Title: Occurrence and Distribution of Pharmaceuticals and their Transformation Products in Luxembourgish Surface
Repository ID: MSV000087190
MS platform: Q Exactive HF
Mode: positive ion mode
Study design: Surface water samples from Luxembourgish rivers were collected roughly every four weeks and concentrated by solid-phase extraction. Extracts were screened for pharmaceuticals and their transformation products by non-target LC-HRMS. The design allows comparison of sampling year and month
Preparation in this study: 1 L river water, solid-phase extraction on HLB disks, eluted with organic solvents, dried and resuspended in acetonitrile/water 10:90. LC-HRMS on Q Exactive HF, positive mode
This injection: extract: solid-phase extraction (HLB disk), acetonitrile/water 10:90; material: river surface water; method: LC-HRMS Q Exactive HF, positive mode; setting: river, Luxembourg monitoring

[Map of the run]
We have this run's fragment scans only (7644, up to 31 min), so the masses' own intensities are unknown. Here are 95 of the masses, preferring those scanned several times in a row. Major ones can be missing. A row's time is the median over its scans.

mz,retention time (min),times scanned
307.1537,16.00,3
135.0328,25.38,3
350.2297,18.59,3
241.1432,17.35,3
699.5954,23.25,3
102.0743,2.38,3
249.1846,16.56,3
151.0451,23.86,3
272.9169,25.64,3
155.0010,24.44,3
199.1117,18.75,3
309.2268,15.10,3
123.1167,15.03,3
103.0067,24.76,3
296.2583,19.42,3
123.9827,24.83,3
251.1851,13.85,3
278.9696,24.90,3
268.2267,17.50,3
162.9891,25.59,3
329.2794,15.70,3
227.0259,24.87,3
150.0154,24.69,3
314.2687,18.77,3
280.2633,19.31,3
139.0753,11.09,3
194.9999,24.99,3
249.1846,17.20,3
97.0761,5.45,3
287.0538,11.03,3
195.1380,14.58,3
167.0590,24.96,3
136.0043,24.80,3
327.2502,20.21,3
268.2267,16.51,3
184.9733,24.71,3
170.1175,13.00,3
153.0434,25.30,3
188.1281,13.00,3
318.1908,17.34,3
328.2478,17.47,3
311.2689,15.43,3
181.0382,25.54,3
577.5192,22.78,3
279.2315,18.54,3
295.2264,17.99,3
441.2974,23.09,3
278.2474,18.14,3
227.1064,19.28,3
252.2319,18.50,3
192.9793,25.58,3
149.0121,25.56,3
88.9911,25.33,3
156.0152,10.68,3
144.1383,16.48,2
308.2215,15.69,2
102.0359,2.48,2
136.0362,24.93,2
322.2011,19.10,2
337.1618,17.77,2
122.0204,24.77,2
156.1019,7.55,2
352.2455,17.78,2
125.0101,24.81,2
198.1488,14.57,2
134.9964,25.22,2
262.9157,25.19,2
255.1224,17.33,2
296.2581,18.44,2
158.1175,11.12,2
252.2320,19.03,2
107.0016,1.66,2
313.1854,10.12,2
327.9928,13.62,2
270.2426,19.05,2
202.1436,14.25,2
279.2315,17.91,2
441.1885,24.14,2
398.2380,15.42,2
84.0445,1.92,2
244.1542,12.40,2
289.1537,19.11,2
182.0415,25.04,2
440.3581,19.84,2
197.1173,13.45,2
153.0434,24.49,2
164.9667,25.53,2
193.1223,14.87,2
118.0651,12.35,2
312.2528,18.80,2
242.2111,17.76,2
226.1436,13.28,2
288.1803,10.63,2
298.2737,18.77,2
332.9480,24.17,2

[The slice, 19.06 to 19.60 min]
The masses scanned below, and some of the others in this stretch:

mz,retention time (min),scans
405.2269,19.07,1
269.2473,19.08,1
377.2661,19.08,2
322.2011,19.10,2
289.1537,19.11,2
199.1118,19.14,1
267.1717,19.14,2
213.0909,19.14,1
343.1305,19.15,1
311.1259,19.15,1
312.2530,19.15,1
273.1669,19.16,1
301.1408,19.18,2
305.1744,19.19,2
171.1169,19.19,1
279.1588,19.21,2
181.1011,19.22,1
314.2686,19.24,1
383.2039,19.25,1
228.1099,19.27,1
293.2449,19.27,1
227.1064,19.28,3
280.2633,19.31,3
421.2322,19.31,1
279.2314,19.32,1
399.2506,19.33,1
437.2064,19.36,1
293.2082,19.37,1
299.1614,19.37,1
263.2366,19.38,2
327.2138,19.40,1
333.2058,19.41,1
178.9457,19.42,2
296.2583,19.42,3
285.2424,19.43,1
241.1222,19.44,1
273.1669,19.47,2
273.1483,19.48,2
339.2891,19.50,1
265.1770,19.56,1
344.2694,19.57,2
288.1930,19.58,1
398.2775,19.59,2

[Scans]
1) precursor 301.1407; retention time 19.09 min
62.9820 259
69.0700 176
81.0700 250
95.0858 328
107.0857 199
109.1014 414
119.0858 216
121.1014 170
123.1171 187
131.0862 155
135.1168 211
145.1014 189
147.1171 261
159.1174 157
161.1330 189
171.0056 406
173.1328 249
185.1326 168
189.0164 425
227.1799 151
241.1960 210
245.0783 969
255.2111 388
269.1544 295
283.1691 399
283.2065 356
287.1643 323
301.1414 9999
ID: Composition C16H22NaO4+; not identified further. Estimated probability 0.97.
Candidates for C16H22O4 [M+Na]+, with the chance of each: 0.10 Diisobutyl phthalate, CC(C)COC(=O)c1ccccc1C(=O)OCC(C)C | 0.90 other
Peak assignments: 301.1414 C16H22NaO4+ (precursor) | 245.0783 C12H14NaO4+ (loss of C4H8) | 189.0164 C8H6NaO4+ | 185.1326 C14H17+ | 173.1328 C13H17+ | 161.1330 C12H17+ | 159.1174 C12H15+ | 147.1171 C11H15+ | 145.1014 C11H13+ | 135.1168 C10H15+ | 131.0862 C10H11+ | 123.1171 C9H15+ | 121.1014 C9H13+ | 119.0858 C9H11+ | 109.1014 C8H13+ | 107.0857 C8H11+ | 95.0858 C7H11+ | 81.0700 C6H9+ | 69.0700 C5H9+

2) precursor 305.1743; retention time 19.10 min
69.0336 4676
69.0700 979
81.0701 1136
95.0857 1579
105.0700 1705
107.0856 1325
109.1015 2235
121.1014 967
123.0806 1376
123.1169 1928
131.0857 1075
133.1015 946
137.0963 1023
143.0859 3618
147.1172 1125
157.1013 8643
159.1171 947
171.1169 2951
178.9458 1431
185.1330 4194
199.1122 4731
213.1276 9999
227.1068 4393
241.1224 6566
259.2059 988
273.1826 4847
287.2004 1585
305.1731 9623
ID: Best ion formula, uncertain: C18H25O4+. Estimated probability 0.61.
Peak assignments: 305.1731 C18H25O4+ (precursor) | 241.1224 C16H17O2+ | 227.1068 C15H15O2+ | 213.1276 C15H17O+ (loss of C3H8O3) | 199.1122 C14H15O+ | 185.1330 C14H17+ | 171.1169 C13H15+ | 159.1171 C12H15+ | 157.1013 C12H13+ | 147.1172 C11H15+ | 143.0859 C11H11+ | 137.0963 C9H13O+ | 133.1015 C10H13+ | 131.0857 C10H11+ | 123.1169 C9H15+ | 123.0806 C8H11O+ | 121.1014 C9H13+ | 109.1015 C8H13+ | 107.0856 C8H11+ | 105.0700 C8H9+ | 95.0857 C7H11+ | 81.0701 C6H9+ | 69.0700 C5H9+ | 69.0336 C4H5O+

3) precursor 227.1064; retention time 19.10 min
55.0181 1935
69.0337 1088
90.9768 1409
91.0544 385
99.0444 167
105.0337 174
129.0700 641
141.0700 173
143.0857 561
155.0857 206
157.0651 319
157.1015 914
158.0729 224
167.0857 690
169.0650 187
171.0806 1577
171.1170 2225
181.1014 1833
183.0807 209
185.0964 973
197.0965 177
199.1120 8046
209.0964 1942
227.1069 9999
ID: Composition C15H15O2+; not identified further. Estimated probability 1.00.
Peak assignments: 227.1069 C15H15O2+ (precursor) | 209.0964 C15H13O+ (loss of H2O) | 199.1120 C14H15O+ (loss of CO) | 185.0964 C13H13O+ (loss of C2H2O) | 181.1014 C14H13+ (loss of CH2O2) | 171.1170 C13H15+ (loss of C2O2) | 171.0806 C12H11O+ (loss of C3H4O) | 167.0857 C13H11+ (loss of C2H4O2) | 157.1015 C12H13+ (loss of C3H2O2) | 143.0857 C11H11+ (loss of C4H4O2) | 129.0700 C10H9+ (loss of C5H6O2) | 91.0544 C7H7+ | 69.0337 C4H5O+ | 55.0181 C3H3O+

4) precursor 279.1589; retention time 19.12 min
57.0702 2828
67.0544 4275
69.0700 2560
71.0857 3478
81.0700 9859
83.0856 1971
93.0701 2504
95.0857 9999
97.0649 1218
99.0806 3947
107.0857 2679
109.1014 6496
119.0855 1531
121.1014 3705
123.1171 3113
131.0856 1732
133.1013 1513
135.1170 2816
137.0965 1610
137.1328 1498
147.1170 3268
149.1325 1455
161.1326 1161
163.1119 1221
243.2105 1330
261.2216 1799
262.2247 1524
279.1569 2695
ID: Likely formula C16H22O4 ([M+H]+, ion C16H23O4+). Estimated probability 0.95.
Peak assignments: 279.1569 C16H23O4+ (precursor) | 163.1119 C11H15O+ | 161.1326 C12H17+ | 149.1325 C11H17+ | 147.1170 C11H15+ | 137.1328 C10H17+ | 137.0965 C9H13O+ | 135.1170 C10H15+ | 133.1013 C10H13+ | 131.0856 C10H11+ | 123.1171 C9H15+ | 121.1014 C9H13+ | 119.0855 C9H11+ | 109.1014 C8H13+ | 107.0857 C8H11+ | 99.0806 C6H11O+ | 97.0649 C6H9O+ | 95.0857 C7H11+ | 93.0701 C7H9+ | 83.0856 C6H11+ | 81.0700 C6H9+ | 71.0857 C5H11+ | 69.0700 C5H9+ | 67.0544 C5H7+ | 57.0702 C4H9+

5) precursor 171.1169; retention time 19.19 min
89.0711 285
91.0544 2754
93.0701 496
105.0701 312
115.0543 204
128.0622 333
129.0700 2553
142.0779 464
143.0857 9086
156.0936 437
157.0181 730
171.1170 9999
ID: Composition C13H15+; not identified further. Estimated probability 0.99.
Peak assignments: 171.1170 C13H15+ (precursor) | 143.0857 C11H11+ (loss of C2H4) | 129.0700 C10H9+ (loss of C3H6) | 93.0701 C7H9+ (loss of C6H6) | 91.0544 C7H7+ (loss of C6H8)

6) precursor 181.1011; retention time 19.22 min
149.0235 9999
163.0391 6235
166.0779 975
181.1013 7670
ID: Composition C14H13+; not identified further. Possibly formed in the source. Much of the strong signal is not assigned to this ion.

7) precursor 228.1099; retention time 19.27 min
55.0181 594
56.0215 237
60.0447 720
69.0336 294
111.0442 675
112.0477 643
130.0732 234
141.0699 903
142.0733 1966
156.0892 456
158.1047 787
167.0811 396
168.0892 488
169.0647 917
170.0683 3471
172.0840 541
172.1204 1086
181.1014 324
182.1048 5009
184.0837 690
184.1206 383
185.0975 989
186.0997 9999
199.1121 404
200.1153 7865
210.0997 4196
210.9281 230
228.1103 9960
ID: Composition C15H15O2+; not identified further. The selected precursor is its M+1 isotope peak.

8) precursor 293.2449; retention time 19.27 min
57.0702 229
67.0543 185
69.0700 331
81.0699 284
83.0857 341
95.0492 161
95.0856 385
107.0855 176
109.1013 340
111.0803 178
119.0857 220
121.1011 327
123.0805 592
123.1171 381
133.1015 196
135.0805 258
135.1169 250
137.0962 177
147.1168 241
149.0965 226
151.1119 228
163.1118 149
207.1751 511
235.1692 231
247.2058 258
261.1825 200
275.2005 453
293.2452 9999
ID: Small ions: 83.0857 C6H11+, 81.0699 C6H9+, 69.0700 C5H9+, 67.0543 C5H7+, 57.0702 C4H9+.

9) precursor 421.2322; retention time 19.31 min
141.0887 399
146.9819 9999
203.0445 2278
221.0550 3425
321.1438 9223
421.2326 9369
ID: Likely formula C18H39O7P ([M+Na]+, ion C18H39NaO7P+). Estimated probability 1.00.
Candidates for C18H39O7P [M+Na]+, with the chance of each: 0.17 Tri(butoxyethyl)phosphate, CCCCOCCOP(=O)(OCCOCCCC)OCCOCCCC | 0.83 other
Peak assignments: 421.2326 C18H39NaO7P+ (precursor) | 321.1438 C12H27NaO6P+ | 221.0550 C6H15NaO5P+ | 203.0445 C6H13NaO4P+ | 146.9819 C2H5NaO4P+

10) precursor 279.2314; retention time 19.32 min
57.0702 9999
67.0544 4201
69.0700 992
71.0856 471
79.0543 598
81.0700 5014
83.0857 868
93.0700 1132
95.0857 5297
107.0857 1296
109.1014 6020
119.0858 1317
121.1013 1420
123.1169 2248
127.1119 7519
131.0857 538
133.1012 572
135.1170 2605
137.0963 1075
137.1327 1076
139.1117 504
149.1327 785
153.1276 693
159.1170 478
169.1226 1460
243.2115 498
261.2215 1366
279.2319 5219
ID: Composition C18H31O2+; not identified further. Estimated probability 1.00.
Peak assignments: 279.2319 C18H31O2+ (precursor) | 261.2215 C18H29O+ (loss of H2O) | 243.2115 C18H27+ (loss of 2 H2O) | 169.1226 C10H17O2+ | 153.1276 C10H17O+ | 149.1327 C11H17+ | 139.1117 C9H15O+ | 137.1327 C10H17+ | 137.0963 C9H13O+ | 135.1170 C10H15+ | 133.1012 C10H13+ | 131.0857 C10H11+ | 127.1119 C8H15O+ | 123.1169 C9H15+ | 121.1013 C9H13+ | 119.0858 C9H11+ | 109.1014 C8H13+ | 107.0857 C8H11+ | 95.0857 C7H11+ | 93.0700 C7H9+ | 83.0857 C6H11+ | 81.0700 C6H9+ | 79.0543 C6H7+ | 71.0856 C5H11+ | 69.0700 C5H9+ | 67.0544 C5H7+ | 57.0702 C4H9+

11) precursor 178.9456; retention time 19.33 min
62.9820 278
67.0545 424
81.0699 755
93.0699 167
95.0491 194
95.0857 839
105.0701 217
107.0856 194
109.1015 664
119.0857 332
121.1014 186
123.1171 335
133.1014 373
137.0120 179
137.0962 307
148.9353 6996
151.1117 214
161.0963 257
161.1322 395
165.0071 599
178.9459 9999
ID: Precursor loses CH2O to 148.9353.

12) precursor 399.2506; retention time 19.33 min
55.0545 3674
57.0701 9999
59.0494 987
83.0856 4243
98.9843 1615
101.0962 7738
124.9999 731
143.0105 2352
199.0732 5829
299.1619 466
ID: Elutes with scan 9, and together they fit one molecule, C18H39O7P, as [M+Na]+ there and [M+H]+ here. C18H39O7P, seen as [M+H]+. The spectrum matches Tri(butoxyethyl)phosphate, CCCCOCCOP(=O)(OCCOCCCC)OCCOCCCC (MSI level 2).
Peak assignments: 299.1619 C12H28O6P+ | 199.0732 C6H16O5P+ | 143.0105 C2H8O5P+ | 124.9999 C2H6O4P+ | 101.0962 C6H13O+ | 98.9843 H4O4P+ | 83.0856 C6H11+ | 59.0494 C3H7O+ | 57.0701 C4H9+ | 55.0545 C4H7+

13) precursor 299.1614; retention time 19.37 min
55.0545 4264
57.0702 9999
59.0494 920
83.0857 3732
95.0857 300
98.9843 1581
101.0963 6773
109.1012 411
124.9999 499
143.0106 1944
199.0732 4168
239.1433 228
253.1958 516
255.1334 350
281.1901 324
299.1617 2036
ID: Putatively Bis(2-butoxyethyl) hydrogen phosphate (C12H27O6P, [M+H]+): CCCCOCCOP(=O)(O)OCCOCCCC Isomers are not excluded.
Peak assignments: 299.1617 C12H28O6P+ (precursor) | 199.0732 C6H16O5P+ (piece *OP(=O)(O)OCCOCCCC) | 143.0106 C2H8O5P+ | 101.0963 C6H13O+ (piece *CCOCCCC) | 98.9843 H4O4P+ | 83.0857 C6H11+ | 59.0494 C3H7O+ | 57.0702 C4H9+ (piece *CCCC) | 55.0545 C4H7+

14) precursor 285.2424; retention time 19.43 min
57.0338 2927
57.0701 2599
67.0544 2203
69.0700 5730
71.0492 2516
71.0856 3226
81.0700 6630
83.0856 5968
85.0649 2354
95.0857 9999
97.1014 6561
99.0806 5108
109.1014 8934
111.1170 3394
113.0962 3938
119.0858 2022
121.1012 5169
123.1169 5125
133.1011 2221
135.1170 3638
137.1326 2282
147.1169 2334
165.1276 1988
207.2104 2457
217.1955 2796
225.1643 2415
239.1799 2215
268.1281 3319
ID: Likely formula C17H32O3 ([M+H]+, ion C17H33O3+). Estimated probability 0.88.
Candidates for C17H32O3 [M+H]+, with the chance of each: 0.10 methyl 12-oxohexadecanoate, CCCCC(=O)CCCCCCCCCCC(=O)OC | 0.03 methyl 11-oxohexadecanoate, CCCCCC(=O)CCCCCCCCCC(=O)OC | 0.87 other
Peak assignments: 217.1955 C16H25+ | 207.2104 C15H27+ (loss of C2H6O3) | 147.1169 C11H15+ | 137.1326 C10H17+ | 135.1170 C10H15+ | 133.1011 C10H13+ | 123.1169 C9H15+ | 121.1012 C9H13+ | 119.0858 C9H11+ | 113.0962 C7H13O+ | 111.1170 C8H15+ | 109.1014 C8H13+ | 99.0806 C6H11O+ | 97.1014 C7H13+ | 95.0857 C7H11+ | 85.0649 C5H9O+ | 83.0856 C6H11+ | 81.0700 C6H9+ | 71.0856 C5H11+ | 71.0492 C4H7O+ | 69.0700 C5H9+ | 67.0544 C5H7+ | 57.0701 C4H9+ | 57.0338 C3H5O+

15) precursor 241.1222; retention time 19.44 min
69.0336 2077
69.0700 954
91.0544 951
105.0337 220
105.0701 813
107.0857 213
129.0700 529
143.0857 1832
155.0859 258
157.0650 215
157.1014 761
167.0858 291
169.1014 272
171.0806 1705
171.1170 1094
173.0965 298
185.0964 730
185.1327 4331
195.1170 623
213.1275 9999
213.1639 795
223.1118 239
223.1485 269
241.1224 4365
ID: Composition C16H17O2+; not identified further. Estimated probability 1.00.
Peak assignments: 241.1224 C16H17O2+ (precursor) | 213.1275 C15H17O+ (loss of CO) | 195.1170 C15H15+ (loss of CH2O2) | 185.1327 C14H17+ (loss of C2O2) | 185.0964 C13H13O+ (loss of C3H4O) | 171.1170 C13H15+ (loss of C3H2O2) | 171.0806 C12H11O+ (loss of C4H6O) | 157.1014 C12H13+ (loss of C4H4O2) | 143.0857 C11H11+ (loss of C5H6O2) | 129.0700 C10H9+ | 105.0701 C8H9+ | 91.0544 C7H7+ | 69.0700 C5H9+ | 69.0336 C4H5O+

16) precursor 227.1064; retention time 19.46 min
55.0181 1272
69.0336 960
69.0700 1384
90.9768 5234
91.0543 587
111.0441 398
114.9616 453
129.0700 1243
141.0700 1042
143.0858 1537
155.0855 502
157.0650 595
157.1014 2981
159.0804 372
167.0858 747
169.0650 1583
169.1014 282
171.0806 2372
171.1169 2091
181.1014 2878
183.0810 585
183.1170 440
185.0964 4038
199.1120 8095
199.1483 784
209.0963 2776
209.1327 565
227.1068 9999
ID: Composition C15H15O2+; not identified further. Estimated probability 1.00.
Peak assignments: 227.1068 C15H15O2+ (precursor) | 209.0963 C15H13O+ (loss of H2O) | 199.1120 C14H15O+ (loss of CO) | 185.0964 C13H13O+ (loss of C2H2O) | 183.1170 C14H15+ (loss of CO2) | 183.0810 C13H11O+ (loss of C2H4O) | 181.1014 C14H13+ (loss of CH2O2) | 171.1169 C13H15+ (loss of C2O2) | 171.0806 C12H11O+ (loss of C3H4O) | 169.0650 C12H9O+ (loss of C3H6O) | 167.0858 C13H11+ (loss of C2H4O2) | 159.0804 C11H11O+ (loss of C4H4O) | 157.1014 C12H13+ (loss of C3H2O2) | 157.0650 C11H9O+ (loss of C4H6O) | 155.0855 C12H11+ (loss of C3H4O2) | 143.0858 C11H11+ (loss of C4H4O2) | 141.0700 C11H9+ (loss of C4H6O2) | 129.0700 C10H9+ (loss of C5H6O2) | 111.0441 C6H7O2+ | 91.0543 C7H7+ | 69.0700 C5H9+ | 69.0336 C4H5O+ | 55.0181 C3H3O+

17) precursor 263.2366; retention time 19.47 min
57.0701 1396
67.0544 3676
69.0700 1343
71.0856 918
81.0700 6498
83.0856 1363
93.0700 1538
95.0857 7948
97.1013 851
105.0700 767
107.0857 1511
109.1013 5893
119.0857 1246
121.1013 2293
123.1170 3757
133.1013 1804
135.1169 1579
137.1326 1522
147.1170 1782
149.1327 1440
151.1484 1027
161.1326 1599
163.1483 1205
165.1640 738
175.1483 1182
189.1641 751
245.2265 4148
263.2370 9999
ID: Composition C18H31O+; not identified further. Estimated probability 1.00. Class: Fatty Acyls.
Peak assignments: 263.2370 C18H31O+ (precursor) | 245.2265 C18H29+ (loss of H2O) | 189.1641 C14H21+ (loss of C4H10O) | 175.1483 C13H19+ (loss of C5H12O) | 165.1640 C12H21+ (loss of C6H10O) | 163.1483 C12H19+ | 161.1326 C12H17+ | 151.1484 C11H19+ | 149.1327 C11H17+ | 147.1170 C11H15+ | 137.1326 C10H17+ | 135.1169 C10H15+ | 133.1013 C10H13+ | 123.1170 C9H15+ | 121.1013 C9H13+ | 119.0857 C9H11+ | 109.1013 C8H13+ | 107.0857 C8H11+ | 105.0700 C8H9+ | 97.1013 C7H13+ | 95.0857 C7H11+ | 93.0700 C7H9+ | 83.0856 C6H11+ | 81.0700 C6H9+ | 71.0856 C5H11+ | 69.0700 C5H9+ | 67.0544 C5H7+ | 57.0701 C4H9+

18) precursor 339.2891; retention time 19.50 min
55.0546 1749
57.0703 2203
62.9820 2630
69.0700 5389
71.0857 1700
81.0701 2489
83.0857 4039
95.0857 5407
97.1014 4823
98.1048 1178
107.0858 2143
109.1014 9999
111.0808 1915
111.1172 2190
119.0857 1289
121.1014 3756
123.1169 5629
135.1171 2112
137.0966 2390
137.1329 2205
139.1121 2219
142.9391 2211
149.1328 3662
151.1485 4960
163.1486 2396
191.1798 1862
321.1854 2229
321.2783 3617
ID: Composition C21H39O3+; not identified further. Estimated probability 0.99.
Peak assignments: 321.2783 C21H37O2+ (loss of H2O) | 191.1798 C14H23+ | 163.1486 C12H19+ | 151.1485 C11H19+ | 149.1328 C11H17+ | 139.1121 C9H15O+ | 137.1329 C10H17+ | 137.0966 C9H13O+ | 135.1171 C10H15+ | 123.1169 C9H15+ | 121.1014 C9H13+ | 119.0857 C9H11+ | 111.1172 C8H15+ | 111.0808 C7H11O+ | 109.1014 C8H13+ | 107.0858 C8H11+ | 97.1014 C7H13+ | 95.0857 C7H11+ | 83.0857 C6H11+ | 81.0701 C6H9+ | 71.0857 C5H11+ | 69.0700 C5H9+ | 57.0703 C4H9+ | 55.0546 C4H7+

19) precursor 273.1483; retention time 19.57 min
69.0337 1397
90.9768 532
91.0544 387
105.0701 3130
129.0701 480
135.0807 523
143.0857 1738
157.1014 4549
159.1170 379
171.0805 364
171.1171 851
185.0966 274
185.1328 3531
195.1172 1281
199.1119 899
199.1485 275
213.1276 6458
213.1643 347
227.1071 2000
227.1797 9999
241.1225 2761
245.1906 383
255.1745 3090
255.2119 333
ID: Composition C17H21O3+; not identified further. Estimated probability 0.99.
Peak assignments: 241.1225 C16H17O2+ (loss of CH4O) | 227.1071 C15H15O2+ (loss of C2H6O) | 213.1276 C15H17O+ (loss of C2H4O2) | 199.1119 C14H15O+ (loss of C3H6O2) | 195.1172 C15H15+ (loss of C2H6O3) | 185.1328 C14H17+ (loss of C3H4O3) | 171.1171 C13H15+ | 157.1014 C12H13+ | 143.0857 C11H11+ | 135.0807 C9H11O+ | 129.0701 C10H9+ | 105.0701 C8H9+ | 69.0337 C4H5O+

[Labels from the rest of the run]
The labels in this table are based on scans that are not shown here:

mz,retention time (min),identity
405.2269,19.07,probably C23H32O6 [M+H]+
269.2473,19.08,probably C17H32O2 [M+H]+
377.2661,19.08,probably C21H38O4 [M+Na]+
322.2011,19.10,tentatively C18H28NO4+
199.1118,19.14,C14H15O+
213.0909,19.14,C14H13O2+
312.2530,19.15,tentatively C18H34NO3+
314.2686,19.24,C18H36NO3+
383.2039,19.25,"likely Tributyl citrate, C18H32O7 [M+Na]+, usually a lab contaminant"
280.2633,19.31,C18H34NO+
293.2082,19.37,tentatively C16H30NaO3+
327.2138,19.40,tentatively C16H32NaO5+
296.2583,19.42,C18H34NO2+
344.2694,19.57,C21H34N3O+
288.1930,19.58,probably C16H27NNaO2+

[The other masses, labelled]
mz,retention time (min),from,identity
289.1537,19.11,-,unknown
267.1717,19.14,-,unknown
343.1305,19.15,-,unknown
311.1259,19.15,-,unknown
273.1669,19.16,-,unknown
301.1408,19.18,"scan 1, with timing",probably [M+Na]+ of the molecule that gives 279.1588 (C16H22O4)
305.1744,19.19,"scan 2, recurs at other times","tentatively C18H25O4+ (perhaps background, or a peak's tail)"
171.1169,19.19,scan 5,C13H15+
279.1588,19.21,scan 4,probably C16H22O4 [M+H]+
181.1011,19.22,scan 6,probably C14H13+ (the spectrum may be mixed)
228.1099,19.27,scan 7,perhaps an isotope peak of C15H15O2+
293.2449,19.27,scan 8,unknown
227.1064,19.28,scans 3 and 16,C15H15O2+
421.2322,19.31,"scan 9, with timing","probably [M+Na]+ of the molecule that gives 399.2506 (putatively Tri(butoxyethyl)phosphate), usually a lab contaminant"
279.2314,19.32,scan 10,C18H31O2+
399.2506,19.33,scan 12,"putatively Tri(butoxyethyl)phosphate, C18H39O7P [M+H]+, usually a lab contaminant"
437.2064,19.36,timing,"probably [M+K]+ of the molecule that gives 399.2506 (putatively Tri(butoxyethyl)phosphate), usually a lab contaminant"
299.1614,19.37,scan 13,"putatively Bis(2-butoxyethyl) hydrogen phosphate, C12H27O6P [M+H]+, usually a lab contaminant"
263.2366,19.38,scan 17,C18H31O+
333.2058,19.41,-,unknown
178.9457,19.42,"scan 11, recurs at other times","unknown (perhaps background, or a peak's tail)"
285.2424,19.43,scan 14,probably C17H32O3 [M+H]+
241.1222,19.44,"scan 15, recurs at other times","C16H17O2+ (perhaps background, or a peak's tail)"
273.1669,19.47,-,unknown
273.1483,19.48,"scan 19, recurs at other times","C17H21O3+ (perhaps background, or a peak's tail)"
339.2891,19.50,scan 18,C21H39O3+
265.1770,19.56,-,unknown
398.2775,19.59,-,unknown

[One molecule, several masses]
- At 19.21 min, 2 masses probably come from one molecule, C16H22O4: 279.1588 [M+H]+ and 301.1408 [M+Na]+.
- At 19.33 min, 3 masses probably come from one molecule, putatively Tri(butoxyethyl)phosphate (C18H39O7P), usually a lab contaminant: 399.2506 [M+H]+, 421.2322 [M+Na]+ and 437.2064 [M+K]+.